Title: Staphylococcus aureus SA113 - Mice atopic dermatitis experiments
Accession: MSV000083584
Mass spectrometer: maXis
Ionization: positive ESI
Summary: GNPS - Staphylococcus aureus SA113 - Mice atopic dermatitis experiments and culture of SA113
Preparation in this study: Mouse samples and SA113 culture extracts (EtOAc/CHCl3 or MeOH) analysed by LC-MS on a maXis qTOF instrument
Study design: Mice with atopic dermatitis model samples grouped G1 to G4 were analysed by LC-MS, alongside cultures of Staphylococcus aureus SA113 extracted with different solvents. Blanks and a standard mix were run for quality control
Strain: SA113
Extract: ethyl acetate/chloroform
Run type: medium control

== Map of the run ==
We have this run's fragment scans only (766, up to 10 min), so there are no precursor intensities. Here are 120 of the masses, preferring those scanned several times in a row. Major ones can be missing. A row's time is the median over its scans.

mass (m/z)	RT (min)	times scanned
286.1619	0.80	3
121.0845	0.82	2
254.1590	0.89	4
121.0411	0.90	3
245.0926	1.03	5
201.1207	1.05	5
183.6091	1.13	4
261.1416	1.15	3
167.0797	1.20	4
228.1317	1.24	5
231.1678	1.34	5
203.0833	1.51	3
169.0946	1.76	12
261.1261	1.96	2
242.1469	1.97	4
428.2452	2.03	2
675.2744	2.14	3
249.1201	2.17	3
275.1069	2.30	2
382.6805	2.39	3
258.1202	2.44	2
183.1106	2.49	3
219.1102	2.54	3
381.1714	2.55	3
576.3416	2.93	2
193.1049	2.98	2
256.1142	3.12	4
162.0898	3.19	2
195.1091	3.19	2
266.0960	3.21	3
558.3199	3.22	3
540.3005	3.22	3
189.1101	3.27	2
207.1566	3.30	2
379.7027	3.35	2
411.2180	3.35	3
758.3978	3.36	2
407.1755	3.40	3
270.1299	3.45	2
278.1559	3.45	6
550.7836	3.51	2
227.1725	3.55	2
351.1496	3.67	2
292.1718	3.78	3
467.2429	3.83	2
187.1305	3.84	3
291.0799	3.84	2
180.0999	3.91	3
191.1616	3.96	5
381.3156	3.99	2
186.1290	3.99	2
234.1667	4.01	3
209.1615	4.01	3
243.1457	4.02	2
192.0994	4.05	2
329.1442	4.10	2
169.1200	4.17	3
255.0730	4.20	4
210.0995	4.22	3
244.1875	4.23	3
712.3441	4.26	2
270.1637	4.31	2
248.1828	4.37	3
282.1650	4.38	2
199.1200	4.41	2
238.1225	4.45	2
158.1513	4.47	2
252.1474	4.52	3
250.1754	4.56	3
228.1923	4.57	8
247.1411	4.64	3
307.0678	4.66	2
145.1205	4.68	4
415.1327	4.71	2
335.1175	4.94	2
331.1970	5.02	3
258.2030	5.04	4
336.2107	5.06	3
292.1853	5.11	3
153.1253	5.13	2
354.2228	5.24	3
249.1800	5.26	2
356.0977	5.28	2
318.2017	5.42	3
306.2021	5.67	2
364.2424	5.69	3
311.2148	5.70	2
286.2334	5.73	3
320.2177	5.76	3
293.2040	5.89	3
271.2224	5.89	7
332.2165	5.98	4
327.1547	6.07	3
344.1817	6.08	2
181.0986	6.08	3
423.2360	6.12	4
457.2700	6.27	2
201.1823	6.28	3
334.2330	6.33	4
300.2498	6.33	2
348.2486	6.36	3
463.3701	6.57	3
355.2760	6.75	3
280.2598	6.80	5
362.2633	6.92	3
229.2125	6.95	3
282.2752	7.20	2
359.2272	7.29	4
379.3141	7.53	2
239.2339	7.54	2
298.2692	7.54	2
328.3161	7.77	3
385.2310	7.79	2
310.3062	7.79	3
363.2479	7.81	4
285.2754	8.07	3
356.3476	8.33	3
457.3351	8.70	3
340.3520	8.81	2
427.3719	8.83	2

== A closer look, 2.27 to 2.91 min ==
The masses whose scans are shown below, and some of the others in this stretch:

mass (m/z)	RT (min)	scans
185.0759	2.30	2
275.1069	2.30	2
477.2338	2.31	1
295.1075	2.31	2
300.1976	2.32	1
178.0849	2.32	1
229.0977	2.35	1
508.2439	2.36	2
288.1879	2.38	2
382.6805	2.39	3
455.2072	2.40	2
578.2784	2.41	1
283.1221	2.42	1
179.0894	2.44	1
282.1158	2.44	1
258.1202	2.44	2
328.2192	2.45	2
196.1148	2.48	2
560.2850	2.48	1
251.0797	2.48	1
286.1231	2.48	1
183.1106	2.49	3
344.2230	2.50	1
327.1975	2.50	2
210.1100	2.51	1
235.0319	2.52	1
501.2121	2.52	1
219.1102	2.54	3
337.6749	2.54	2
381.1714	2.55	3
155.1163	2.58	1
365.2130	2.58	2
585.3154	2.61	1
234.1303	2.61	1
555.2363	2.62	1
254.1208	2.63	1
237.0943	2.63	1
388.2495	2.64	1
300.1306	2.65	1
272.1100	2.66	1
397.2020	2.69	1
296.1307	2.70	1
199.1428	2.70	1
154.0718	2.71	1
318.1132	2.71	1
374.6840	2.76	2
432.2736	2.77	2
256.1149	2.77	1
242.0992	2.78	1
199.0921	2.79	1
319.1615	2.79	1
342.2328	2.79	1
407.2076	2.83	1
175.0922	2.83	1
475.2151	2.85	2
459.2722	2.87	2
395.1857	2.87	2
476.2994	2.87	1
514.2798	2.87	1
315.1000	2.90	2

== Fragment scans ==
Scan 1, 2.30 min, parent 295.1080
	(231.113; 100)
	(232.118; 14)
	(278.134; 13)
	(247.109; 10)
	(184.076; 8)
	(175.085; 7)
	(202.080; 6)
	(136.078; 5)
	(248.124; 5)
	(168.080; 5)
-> Tentative formulas, best first: C14H19N2O3S+ 0.24.

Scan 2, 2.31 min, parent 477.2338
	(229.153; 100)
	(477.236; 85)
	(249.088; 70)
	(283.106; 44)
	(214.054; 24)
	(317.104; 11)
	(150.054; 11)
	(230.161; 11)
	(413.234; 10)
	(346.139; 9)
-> Ion C20H37N4O7S+, likely [M+H]+ of C20H36N4O7S; structure open.
Annotated peaks:
m/z 477.236 precursor
m/z 317.104 C14H21O6S+
m/z 249.088 C12H13N2O4+
m/z 229.153 C11H21N2O3+
m/z 214.054 C9H12NO3S+

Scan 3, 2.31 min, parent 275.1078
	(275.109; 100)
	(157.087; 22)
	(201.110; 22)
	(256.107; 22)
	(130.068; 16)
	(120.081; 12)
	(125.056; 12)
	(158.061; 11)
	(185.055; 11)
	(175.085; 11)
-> Precursor loses C2H2O3 to 201.110. Small ions: 120.081 C8H10N+. Possible markers: 120.081 (phenylalanine immonium).

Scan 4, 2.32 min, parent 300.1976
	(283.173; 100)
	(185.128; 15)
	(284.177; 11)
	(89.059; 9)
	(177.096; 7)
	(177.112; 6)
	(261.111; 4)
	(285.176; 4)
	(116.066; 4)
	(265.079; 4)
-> [M+NH4]+ of C12H26O7, probably Hexaethylene glycol, OCCOCCOCCOCCOCCOCCO.
Annotated peaks:
m/z 283.173 C12H27O7+ (NH3 lost)
m/z 89.059 C4H9O2+
Possible structures for C12H26O7 [M+NH4]+ (probability):
90% Hexaethylene glycol, OCCOCCOCCOCCOCCOCCO
10% not listed

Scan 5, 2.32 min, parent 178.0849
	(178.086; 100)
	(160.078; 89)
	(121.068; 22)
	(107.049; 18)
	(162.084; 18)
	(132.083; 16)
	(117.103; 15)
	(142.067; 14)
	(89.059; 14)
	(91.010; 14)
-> Small ions: 89.059 C4H9O2+. Possible markers: 89.059 (polyethylene glycol unit).

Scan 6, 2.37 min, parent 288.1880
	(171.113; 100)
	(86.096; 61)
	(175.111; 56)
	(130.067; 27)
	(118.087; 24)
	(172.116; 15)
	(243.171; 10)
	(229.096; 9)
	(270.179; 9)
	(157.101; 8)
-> Ion C13H26N3O4+, likely [M+H]+ of C13H25N3O4; structure open.
Annotated peaks:
m/z 243.171 C12H23N2O3+ (CH3NO lost)
m/z 171.113 C8H15N2O2+
m/z 157.101 C12H13+
m/z 130.067 C9H8N+
m/z 118.087 C5H12NO2+
m/z 86.096 C5H12N+
Possible structures for C13H25N3O4 [M+H]+ (probability):
5% Ile-Gly-Val, CCC(C)C(N)C(=O)NCC(=O)NC(C(=O)O)C(C)C
5% Leu-Gly-Val, CC(C)CC(N)C(=O)NCC(=O)NC(C(=O)O)C(C)C
90% not listed

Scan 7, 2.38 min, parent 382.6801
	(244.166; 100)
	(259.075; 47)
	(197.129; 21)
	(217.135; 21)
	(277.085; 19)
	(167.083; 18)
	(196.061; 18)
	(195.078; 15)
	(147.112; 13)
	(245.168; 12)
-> Small ions: 147.112 C6H15N2O2+.

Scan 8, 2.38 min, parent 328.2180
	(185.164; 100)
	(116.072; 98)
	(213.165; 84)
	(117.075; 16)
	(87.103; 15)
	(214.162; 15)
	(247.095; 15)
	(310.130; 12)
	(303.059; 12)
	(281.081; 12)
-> Best ion formula, uncertain: C16H30N3O4+.
Annotated peaks:
m/z 185.164 C10H21N2O+
m/z 116.072 C5H10NO2+
Possible structures for C16H29N3O4 [M+H]+ (probability):
19% Val-Ile-Pro, CCC(C)C(NC(=O)C(N)C(C)C)C(=O)N1CCCC1C(=O)O
11% Ile-Val-Pro, CCC(C)C(N)C(=O)NC(C(=O)N1CCCC1C(=O)O)C(C)C
9% Leu-Val-Pro, CC(C)CC(N)C(=O)NC(C(=O)N1CCCC1C(=O)O)C(C)C
6% Val-Leu-Pro, CC(C)CC(NC(=O)C(N)C(C)C)C(=O)N1CCCC1C(=O)O
55% not listed

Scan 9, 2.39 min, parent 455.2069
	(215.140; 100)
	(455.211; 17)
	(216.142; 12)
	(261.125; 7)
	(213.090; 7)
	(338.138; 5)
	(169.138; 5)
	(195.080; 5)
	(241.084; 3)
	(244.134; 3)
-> Ion C20H31N4O8+, likely [M+H]+ of C20H30N4O8; structure open. Likely class: Polypeptides.
Annotated peaks:
m/z 455.211 precursor
m/z 338.138 C15H20N3O6+
m/z 261.125 C14H17N2O3+
m/z 215.140 C10H19N2O3+
Possible structures for C20H30N4O8 [M+H]+ (probability):
22% CC(C)C(NC(=O)C1CCCN1C(=O)C(CCC(=O)O)NC(=O)C1CCC(=O)N1)C(=O)O (in silico)
78% not listed

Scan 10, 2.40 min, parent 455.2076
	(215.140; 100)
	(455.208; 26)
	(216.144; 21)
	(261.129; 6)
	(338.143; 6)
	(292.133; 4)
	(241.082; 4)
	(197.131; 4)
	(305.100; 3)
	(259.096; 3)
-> Ion C20H31N4O8+, likely [M+H]+ of C20H30N4O8; structure open.
Annotated peaks:
m/z 292.133 C19H18NO2+
m/z 241.082 C10H13N2O5+
m/z 215.140 C10H19N2O3+
Possible structures for C20H30N4O8 [M+H]+ (probability):
22% CC(C)C(NC(=O)C1CCCN1C(=O)C(CCC(=O)O)NC(=O)C1CCC(=O)N1)C(=O)O (in silico)
78% not listed

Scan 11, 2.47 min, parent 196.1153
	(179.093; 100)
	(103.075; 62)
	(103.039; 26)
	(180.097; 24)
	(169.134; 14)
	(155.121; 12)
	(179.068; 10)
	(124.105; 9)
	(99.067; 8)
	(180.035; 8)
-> Tentative formulas, best first: C7H18NO5+ 0.22.

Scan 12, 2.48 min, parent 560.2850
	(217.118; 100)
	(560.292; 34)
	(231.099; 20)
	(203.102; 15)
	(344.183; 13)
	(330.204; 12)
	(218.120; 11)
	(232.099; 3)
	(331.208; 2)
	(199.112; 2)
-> Ion C24H42N5O10+, likely [M+H]+ of C24H41N5O10; structure open. Likely class: Polypeptides.
Annotated peaks:
m/z 560.292 precursor
m/z 344.183 C15H26N3O6+
m/z 231.099 C9H15N2O5+
m/z 217.118 C9H17N2O4+
Possible structures for C24H41N5O10 [M+H]+ (probability):
10% CCC(C)C(NC(=O)C(CCC(=O)O)NC(=O)C(N)C(C)O)C(=O)N1CCCC1C(=O)NC(C(=O)O)C(C)O (in silico)
5% CC(C)CC(NC(=O)C(CCC(=O)O)NC(=O)C(N)C(C)O)C(=O)N1CCCC1C(=O)NC(C(=O)O)C(C)O (in silico)
85% not listed

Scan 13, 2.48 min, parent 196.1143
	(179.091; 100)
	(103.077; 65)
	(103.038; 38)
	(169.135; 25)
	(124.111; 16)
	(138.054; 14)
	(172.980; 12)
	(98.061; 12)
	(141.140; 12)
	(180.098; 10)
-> Precursor loses NH3 to 179.091.

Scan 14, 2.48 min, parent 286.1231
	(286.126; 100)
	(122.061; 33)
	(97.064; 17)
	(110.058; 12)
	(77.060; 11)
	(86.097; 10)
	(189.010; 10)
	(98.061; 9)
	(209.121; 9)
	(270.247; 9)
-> Small ions: 86.097 C5H12N+, 77.060 C3H9O2+. Possible markers: 86.097 (leucine or isoleucine immonium).

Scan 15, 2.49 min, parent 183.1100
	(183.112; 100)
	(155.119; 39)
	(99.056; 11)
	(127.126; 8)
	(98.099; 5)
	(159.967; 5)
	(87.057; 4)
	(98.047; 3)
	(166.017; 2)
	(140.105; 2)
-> Best ion formula, uncertain: C9H15N2O2+.
Annotated peaks:
m/z 183.112 precursor
m/z 155.119 C8H15N2O+ (CO lost)
m/z 99.056 C4H7N2O+ (C5H8O lost)
m/z 87.057 C3H7N2O+ (C6H8O lost)
Possible structures for C9H14N2O2 [M+H]+ (probability):
15% Cyclo(dehydroala-Leu), C=C1NC(=O)C(CC(C)C)NC1=O
85% not listed

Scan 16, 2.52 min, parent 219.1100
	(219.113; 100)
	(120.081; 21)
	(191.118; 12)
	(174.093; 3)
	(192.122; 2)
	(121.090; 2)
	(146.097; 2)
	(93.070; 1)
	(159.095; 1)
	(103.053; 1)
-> Ion C12H15N2O2+, likely [M+H]+ of C12H14N2O2; structure open.
Annotated peaks:
m/z 219.113 precursor
m/z 191.118 C11H15N2O+ (CO lost)
m/z 174.093 C11H12NO+ (CH3NO lost)
m/z 146.097 C10H12N+ (C2H3NO2 lost)
m/z 120.081 C8H10N+ (C4H5NO2 lost)
m/z 93.070 C7H9+
Possible structures for C12H14N2O2 [M+H]+ (probability):
25% Rogletimide, CCC1(c2ccncc2)CCC(=O)NC1=O
9% Cyclo(L-Phe-Ala), CC1NC(=O)C(Cc2ccccc2)NC1=O
66% not listed

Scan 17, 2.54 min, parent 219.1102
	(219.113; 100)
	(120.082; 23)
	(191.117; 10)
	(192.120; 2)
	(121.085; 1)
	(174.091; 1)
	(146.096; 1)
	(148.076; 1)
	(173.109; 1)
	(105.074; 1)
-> Ion C12H15N2O2+, likely [M+H]+ of C12H14N2O2; structure open.
Annotated peaks:
m/z 219.113 precursor
m/z 191.117 C11H15N2O+ (CO lost)
m/z 174.091 C11H12NO+ (CH3NO lost)
m/z 146.096 C10H12N+ (C2H3NO2 lost)
m/z 120.082 C8H10N+ (C4H5NO2 lost)
Possible structures for C12H14N2O2 [M+H]+ (probability):
48% Cyclo(L-Phe-Ala), CC1NC(=O)C(Cc2ccccc2)NC1=O
52% not listed

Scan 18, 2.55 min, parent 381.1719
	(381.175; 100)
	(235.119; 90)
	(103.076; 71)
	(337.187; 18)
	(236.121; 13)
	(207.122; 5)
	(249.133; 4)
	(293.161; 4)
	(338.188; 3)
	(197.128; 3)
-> Precursor loses CO2 to 337.187, C6H10O4 to 235.119.

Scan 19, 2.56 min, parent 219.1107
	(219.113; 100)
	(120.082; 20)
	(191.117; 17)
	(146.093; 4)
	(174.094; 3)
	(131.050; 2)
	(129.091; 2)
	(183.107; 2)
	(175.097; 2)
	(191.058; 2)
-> Ion C12H15N2O2+, likely [M+H]+ of C12H14N2O2; structure open.
Annotated peaks:
m/z 219.113 precursor
m/z 191.117 C11H15N2O+ (CO lost)
m/z 131.050 C9H7O+ (C3H8N2O lost)
m/z 120.082 C8H10N+ (C4H5NO2 lost)
Possible structures for C12H14N2O2 [M+H]+ (probability):
25% Rogletimide, CCC1(c2ccncc2)CCC(=O)NC1=O
9% Cyclo(L-Phe-Ala), CC1NC(=O)C(Cc2ccccc2)NC1=O
66% not listed

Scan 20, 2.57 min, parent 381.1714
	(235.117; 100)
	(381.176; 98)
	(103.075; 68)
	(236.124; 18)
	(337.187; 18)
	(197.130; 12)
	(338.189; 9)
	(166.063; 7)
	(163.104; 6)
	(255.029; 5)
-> Precursor loses CO2 to 337.187, C6H10O4 to 235.117.

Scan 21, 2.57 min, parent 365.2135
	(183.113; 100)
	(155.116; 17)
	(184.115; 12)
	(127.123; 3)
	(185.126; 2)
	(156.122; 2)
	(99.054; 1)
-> Composition C18H29N4O4+; not identified further. Likely class: Carboxylic acids and derivatives.
Annotated peaks:
m/z 183.113 C9H15N2O2+

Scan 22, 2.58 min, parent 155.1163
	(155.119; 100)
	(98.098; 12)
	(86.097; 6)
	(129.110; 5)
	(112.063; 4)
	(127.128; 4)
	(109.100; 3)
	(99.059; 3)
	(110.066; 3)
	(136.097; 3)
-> Ion C8H15N2O+, likely [M+H]+ of C8H14N2O; structure open.
Annotated peaks:
m/z 155.119 precursor
m/z 98.098 C6H12N+ (C2H3NO lost)
m/z 86.097 C5H12N+ (C3H3NO lost)

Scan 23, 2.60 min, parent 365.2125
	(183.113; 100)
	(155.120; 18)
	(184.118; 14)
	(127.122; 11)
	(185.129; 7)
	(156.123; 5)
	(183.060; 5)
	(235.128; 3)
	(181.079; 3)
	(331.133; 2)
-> Composition C18H29N4O4+; not identified further. A better scan would help confirm this.
Annotated peaks:
m/z 185.129 C9H17N2O2+
m/z 183.113 C9H15N2O2+
m/z 127.122 C7H15N2+

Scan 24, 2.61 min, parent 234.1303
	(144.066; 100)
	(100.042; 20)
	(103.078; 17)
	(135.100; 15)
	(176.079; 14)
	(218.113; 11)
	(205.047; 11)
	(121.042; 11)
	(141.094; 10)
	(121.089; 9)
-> Tentative formulas, best first: C10H20NO5+ 0.10. Small ions: 135.100 C6H15O3+.

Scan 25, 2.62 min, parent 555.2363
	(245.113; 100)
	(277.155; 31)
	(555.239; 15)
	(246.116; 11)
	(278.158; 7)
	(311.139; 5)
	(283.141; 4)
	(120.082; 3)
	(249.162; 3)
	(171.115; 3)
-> Ion C28H35N4O8+, likely [M+H]+ of C28H34N4O8; structure open. Likely class: Polypeptides.
Annotated peaks:
m/z 311.139 C18H19N2O3+
m/z 277.155 C15H21N2O3+
m/z 245.113 C10H17N2O5+
Possible structures for C28H34N4O8 [M+H]+ (probability):
20% NC(Cc1ccccc1)C(=O)NC(Cc1ccc(O)cc1)C(=O)N1CCCC1C(=O)NC(CCC(=O)O)C(=O)O (in silico)
3% NC(Cc1ccc(O)cc1)C(=O)NC(Cc1ccccc1)C(=O)N1CCCC1C(=O)NC(CCC(=O)O)C(=O)O (in silico)
77% not listed

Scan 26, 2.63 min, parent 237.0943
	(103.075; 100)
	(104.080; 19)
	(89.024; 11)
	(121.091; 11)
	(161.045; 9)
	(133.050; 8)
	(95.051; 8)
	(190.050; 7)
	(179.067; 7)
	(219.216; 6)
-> Tentative formulas, best first: C9H17O7+ 0.20.

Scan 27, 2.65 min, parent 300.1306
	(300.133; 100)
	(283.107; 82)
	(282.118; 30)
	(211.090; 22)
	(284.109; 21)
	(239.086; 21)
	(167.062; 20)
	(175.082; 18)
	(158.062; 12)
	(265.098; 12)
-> Ion C16H18N3O3+, likely [M+H]+ of C16H17N3O3; structure open. A better scan would help confirm this.
Annotated peaks:
m/z 300.133 precursor
m/z 283.107 C16H15N2O3+ (NH3 lost)
m/z 265.098 C16H13N2O2+ (H2O + NH3 lost)
m/z 167.062 C11H7N2+
m/z 158.062 C10H8NO+
Possible structures for C16H17N3O3 [M+H]+ (probability):
23% O=C1C2CC3(O)c4ccccc4NC3N2C(=O)C2CCCN12
77% not listed

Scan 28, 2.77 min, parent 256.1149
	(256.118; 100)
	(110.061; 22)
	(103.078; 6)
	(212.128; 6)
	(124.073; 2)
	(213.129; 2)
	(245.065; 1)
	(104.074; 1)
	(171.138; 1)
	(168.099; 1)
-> Precursor loses CO2 to 212.128, C6H10O4 to 110.061.

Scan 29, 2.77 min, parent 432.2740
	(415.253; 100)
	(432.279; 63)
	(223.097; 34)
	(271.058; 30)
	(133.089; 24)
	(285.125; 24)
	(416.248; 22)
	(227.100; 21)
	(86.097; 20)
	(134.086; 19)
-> Best ion formula, uncertain: C18H42NO10+. A better scan would help confirm this.

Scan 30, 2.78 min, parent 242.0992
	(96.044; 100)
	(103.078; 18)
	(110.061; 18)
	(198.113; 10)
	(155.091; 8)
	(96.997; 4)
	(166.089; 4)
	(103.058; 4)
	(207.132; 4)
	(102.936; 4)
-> Precursor loses CO2 to 198.113, C5H8O4 to 110.061, C6H10O4 to 96.044.

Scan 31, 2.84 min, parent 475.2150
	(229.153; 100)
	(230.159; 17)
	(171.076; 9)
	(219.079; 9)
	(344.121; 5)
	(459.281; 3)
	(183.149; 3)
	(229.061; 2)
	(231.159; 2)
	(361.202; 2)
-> Ion C20H35N4O7S+, likely [M+H]+ of C20H34N4O7S; structure open.
Annotated peaks:
m/z 229.153 C11H21N2O3+
m/z 171.076 C7H11N2O3+
Possible structures for C20H34N4O7S [M+H]+ (probability):
12% CCC(C)C(NC(=O)C1CCCN1C(=O)C(CCSC)NC(=O)C(N)CC(=O)O)C(=O)O (in silico)
4% CSCCC(NC(=O)C(N)CC(=O)O)C(=O)N1CCCC1C(=O)NC(CC(C)C)C(=O)O (in silico)
84% not listed

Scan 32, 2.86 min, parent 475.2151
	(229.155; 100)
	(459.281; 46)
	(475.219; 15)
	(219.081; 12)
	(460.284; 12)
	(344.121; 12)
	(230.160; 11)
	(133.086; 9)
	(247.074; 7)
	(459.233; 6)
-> Ion C20H35N4O7S+, likely [M+H]+ of C20H34N4O7S; structure open. A better scan would help confirm this.
Annotated peaks:
m/z 475.219 precursor
m/z 229.155 C11H21N2O3+
m/z 133.086 C6H13O3+
Possible structures for C20H34N4O7S [M+H]+ (probability):
10% CCC(C)C(NC(=O)C1CCCN1C(=O)C(CCSC)NC(=O)C(N)CC(=O)O)C(=O)O (in silico)
3% CSCCC(NC(=O)C(N)CC(=O)O)C(=O)N1CCCC1C(=O)NC(CC(C)C)C(=O)O (in silico)
87% not listed

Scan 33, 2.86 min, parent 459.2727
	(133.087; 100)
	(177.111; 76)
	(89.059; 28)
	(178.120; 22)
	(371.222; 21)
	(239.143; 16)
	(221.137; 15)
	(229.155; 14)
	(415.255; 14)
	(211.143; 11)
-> [M+H]+ of C20H42O11; best candidate, uncertain: decaethylene glycol, OCCOCCOCCOCCOCCOCCOCCOCCOCCOCCO.
Annotated peaks:
m/z 415.255 C18H39O10+ (C2H4O lost)
m/z 239.143 C17H19O+
m/z 221.137 C10H21O5+
m/z 177.111 C8H17O4+
m/z 133.087 C6H13O3+
m/z 89.059 C4H9O2+
Possible structures for C20H42O11 [M+H]+ (probability):
64% decaethylene glycol, OCCOCCOCCOCCOCCOCCOCCOCCOCCOCCO
36% not listed

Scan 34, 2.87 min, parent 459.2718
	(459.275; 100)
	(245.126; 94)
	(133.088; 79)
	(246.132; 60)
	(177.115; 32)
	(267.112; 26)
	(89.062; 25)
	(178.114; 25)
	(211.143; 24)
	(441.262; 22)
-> Precursor loses H2O to 441.262.

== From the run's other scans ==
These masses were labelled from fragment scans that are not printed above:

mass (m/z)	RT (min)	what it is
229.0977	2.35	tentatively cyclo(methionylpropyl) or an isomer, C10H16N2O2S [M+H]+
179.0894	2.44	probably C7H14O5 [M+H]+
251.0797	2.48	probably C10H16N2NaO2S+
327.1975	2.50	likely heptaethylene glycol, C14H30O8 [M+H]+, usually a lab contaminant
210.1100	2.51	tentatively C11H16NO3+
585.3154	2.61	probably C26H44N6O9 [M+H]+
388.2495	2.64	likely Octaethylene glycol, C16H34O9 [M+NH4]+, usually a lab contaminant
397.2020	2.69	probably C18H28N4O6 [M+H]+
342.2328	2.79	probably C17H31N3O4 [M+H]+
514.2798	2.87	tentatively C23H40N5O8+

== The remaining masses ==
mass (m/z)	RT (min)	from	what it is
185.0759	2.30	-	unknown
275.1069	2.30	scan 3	unknown
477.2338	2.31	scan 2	probably C20H36N4O7S [M+H]+
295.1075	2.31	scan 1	unknown
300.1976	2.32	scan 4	likely Hexaethylene glycol, C12H26O7 [M+NH4]+, usually a lab contaminant
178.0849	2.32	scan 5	unknown
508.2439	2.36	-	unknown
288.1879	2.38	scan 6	probably C13H25N3O4 [M+H]+
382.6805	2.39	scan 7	unknown
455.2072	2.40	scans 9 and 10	probably C20H30N4O8 [M+H]+
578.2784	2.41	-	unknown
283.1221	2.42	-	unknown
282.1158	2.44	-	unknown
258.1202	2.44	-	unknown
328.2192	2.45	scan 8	tentatively C16H30N3O4+
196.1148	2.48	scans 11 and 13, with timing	probably [M+NH4]+ of the molecule that gives 179.0894 (C7H14O5)
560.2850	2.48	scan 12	probably C24H41N5O10 [M+H]+
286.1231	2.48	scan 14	unknown
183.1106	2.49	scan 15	tentatively C9H15N2O2+
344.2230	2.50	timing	probably [M+NH4]+ of the molecule that gives 327.1975 (likely heptaethylene glycol), usually a lab contaminant
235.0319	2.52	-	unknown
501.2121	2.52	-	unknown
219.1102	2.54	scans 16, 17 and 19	probably C12H14N2O2 [M+H]+
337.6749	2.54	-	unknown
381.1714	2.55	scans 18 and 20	unknown
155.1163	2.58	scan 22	probably C8H14N2O [M+H]+
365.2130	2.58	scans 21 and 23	C18H29N4O4+
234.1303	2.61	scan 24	unknown
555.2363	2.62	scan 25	probably C28H34N4O8 [M+H]+
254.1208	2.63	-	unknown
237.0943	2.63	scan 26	unknown
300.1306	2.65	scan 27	probably C16H17N3O3 [M+H]+
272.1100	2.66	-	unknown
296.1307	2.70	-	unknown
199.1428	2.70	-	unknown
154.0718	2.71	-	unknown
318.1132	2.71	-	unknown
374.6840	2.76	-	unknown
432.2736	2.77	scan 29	tentatively C18H42NO10+, in a PEG-type series, so probably a contaminant
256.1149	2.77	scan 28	unknown
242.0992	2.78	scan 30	unknown
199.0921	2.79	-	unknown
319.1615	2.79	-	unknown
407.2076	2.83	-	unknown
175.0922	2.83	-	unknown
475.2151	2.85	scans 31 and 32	probably C20H34N4O7S [M+H]+
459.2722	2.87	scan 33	tentatively decaethylene glycol, C20H42O11 [M+H]+, usually a lab contaminant
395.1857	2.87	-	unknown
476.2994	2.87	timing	probably [M+NH4]+ of the molecule that gives 459.2722 (tentatively decaethylene glycol), usually a lab contaminant
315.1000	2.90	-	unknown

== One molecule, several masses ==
- At 2.44 min, 2 masses probably come from one molecule, C7H14O5: 179.0894 [M+H]+ and 196.1148 [M+NH4]+.
- At 2.50 min, 2 masses probably come from one molecule, likely heptaethylene glycol (C14H30O8), usually a lab contaminant: 327.1975 [M+H]+ and 344.2230 [M+NH4]+.
- At 2.87 min, 2 masses probably come from one molecule, tentatively decaethylene glycol (C20H42O11), usually a lab contaminant: 459.2722 [M+H]+ and 476.2994 [M+NH4]+.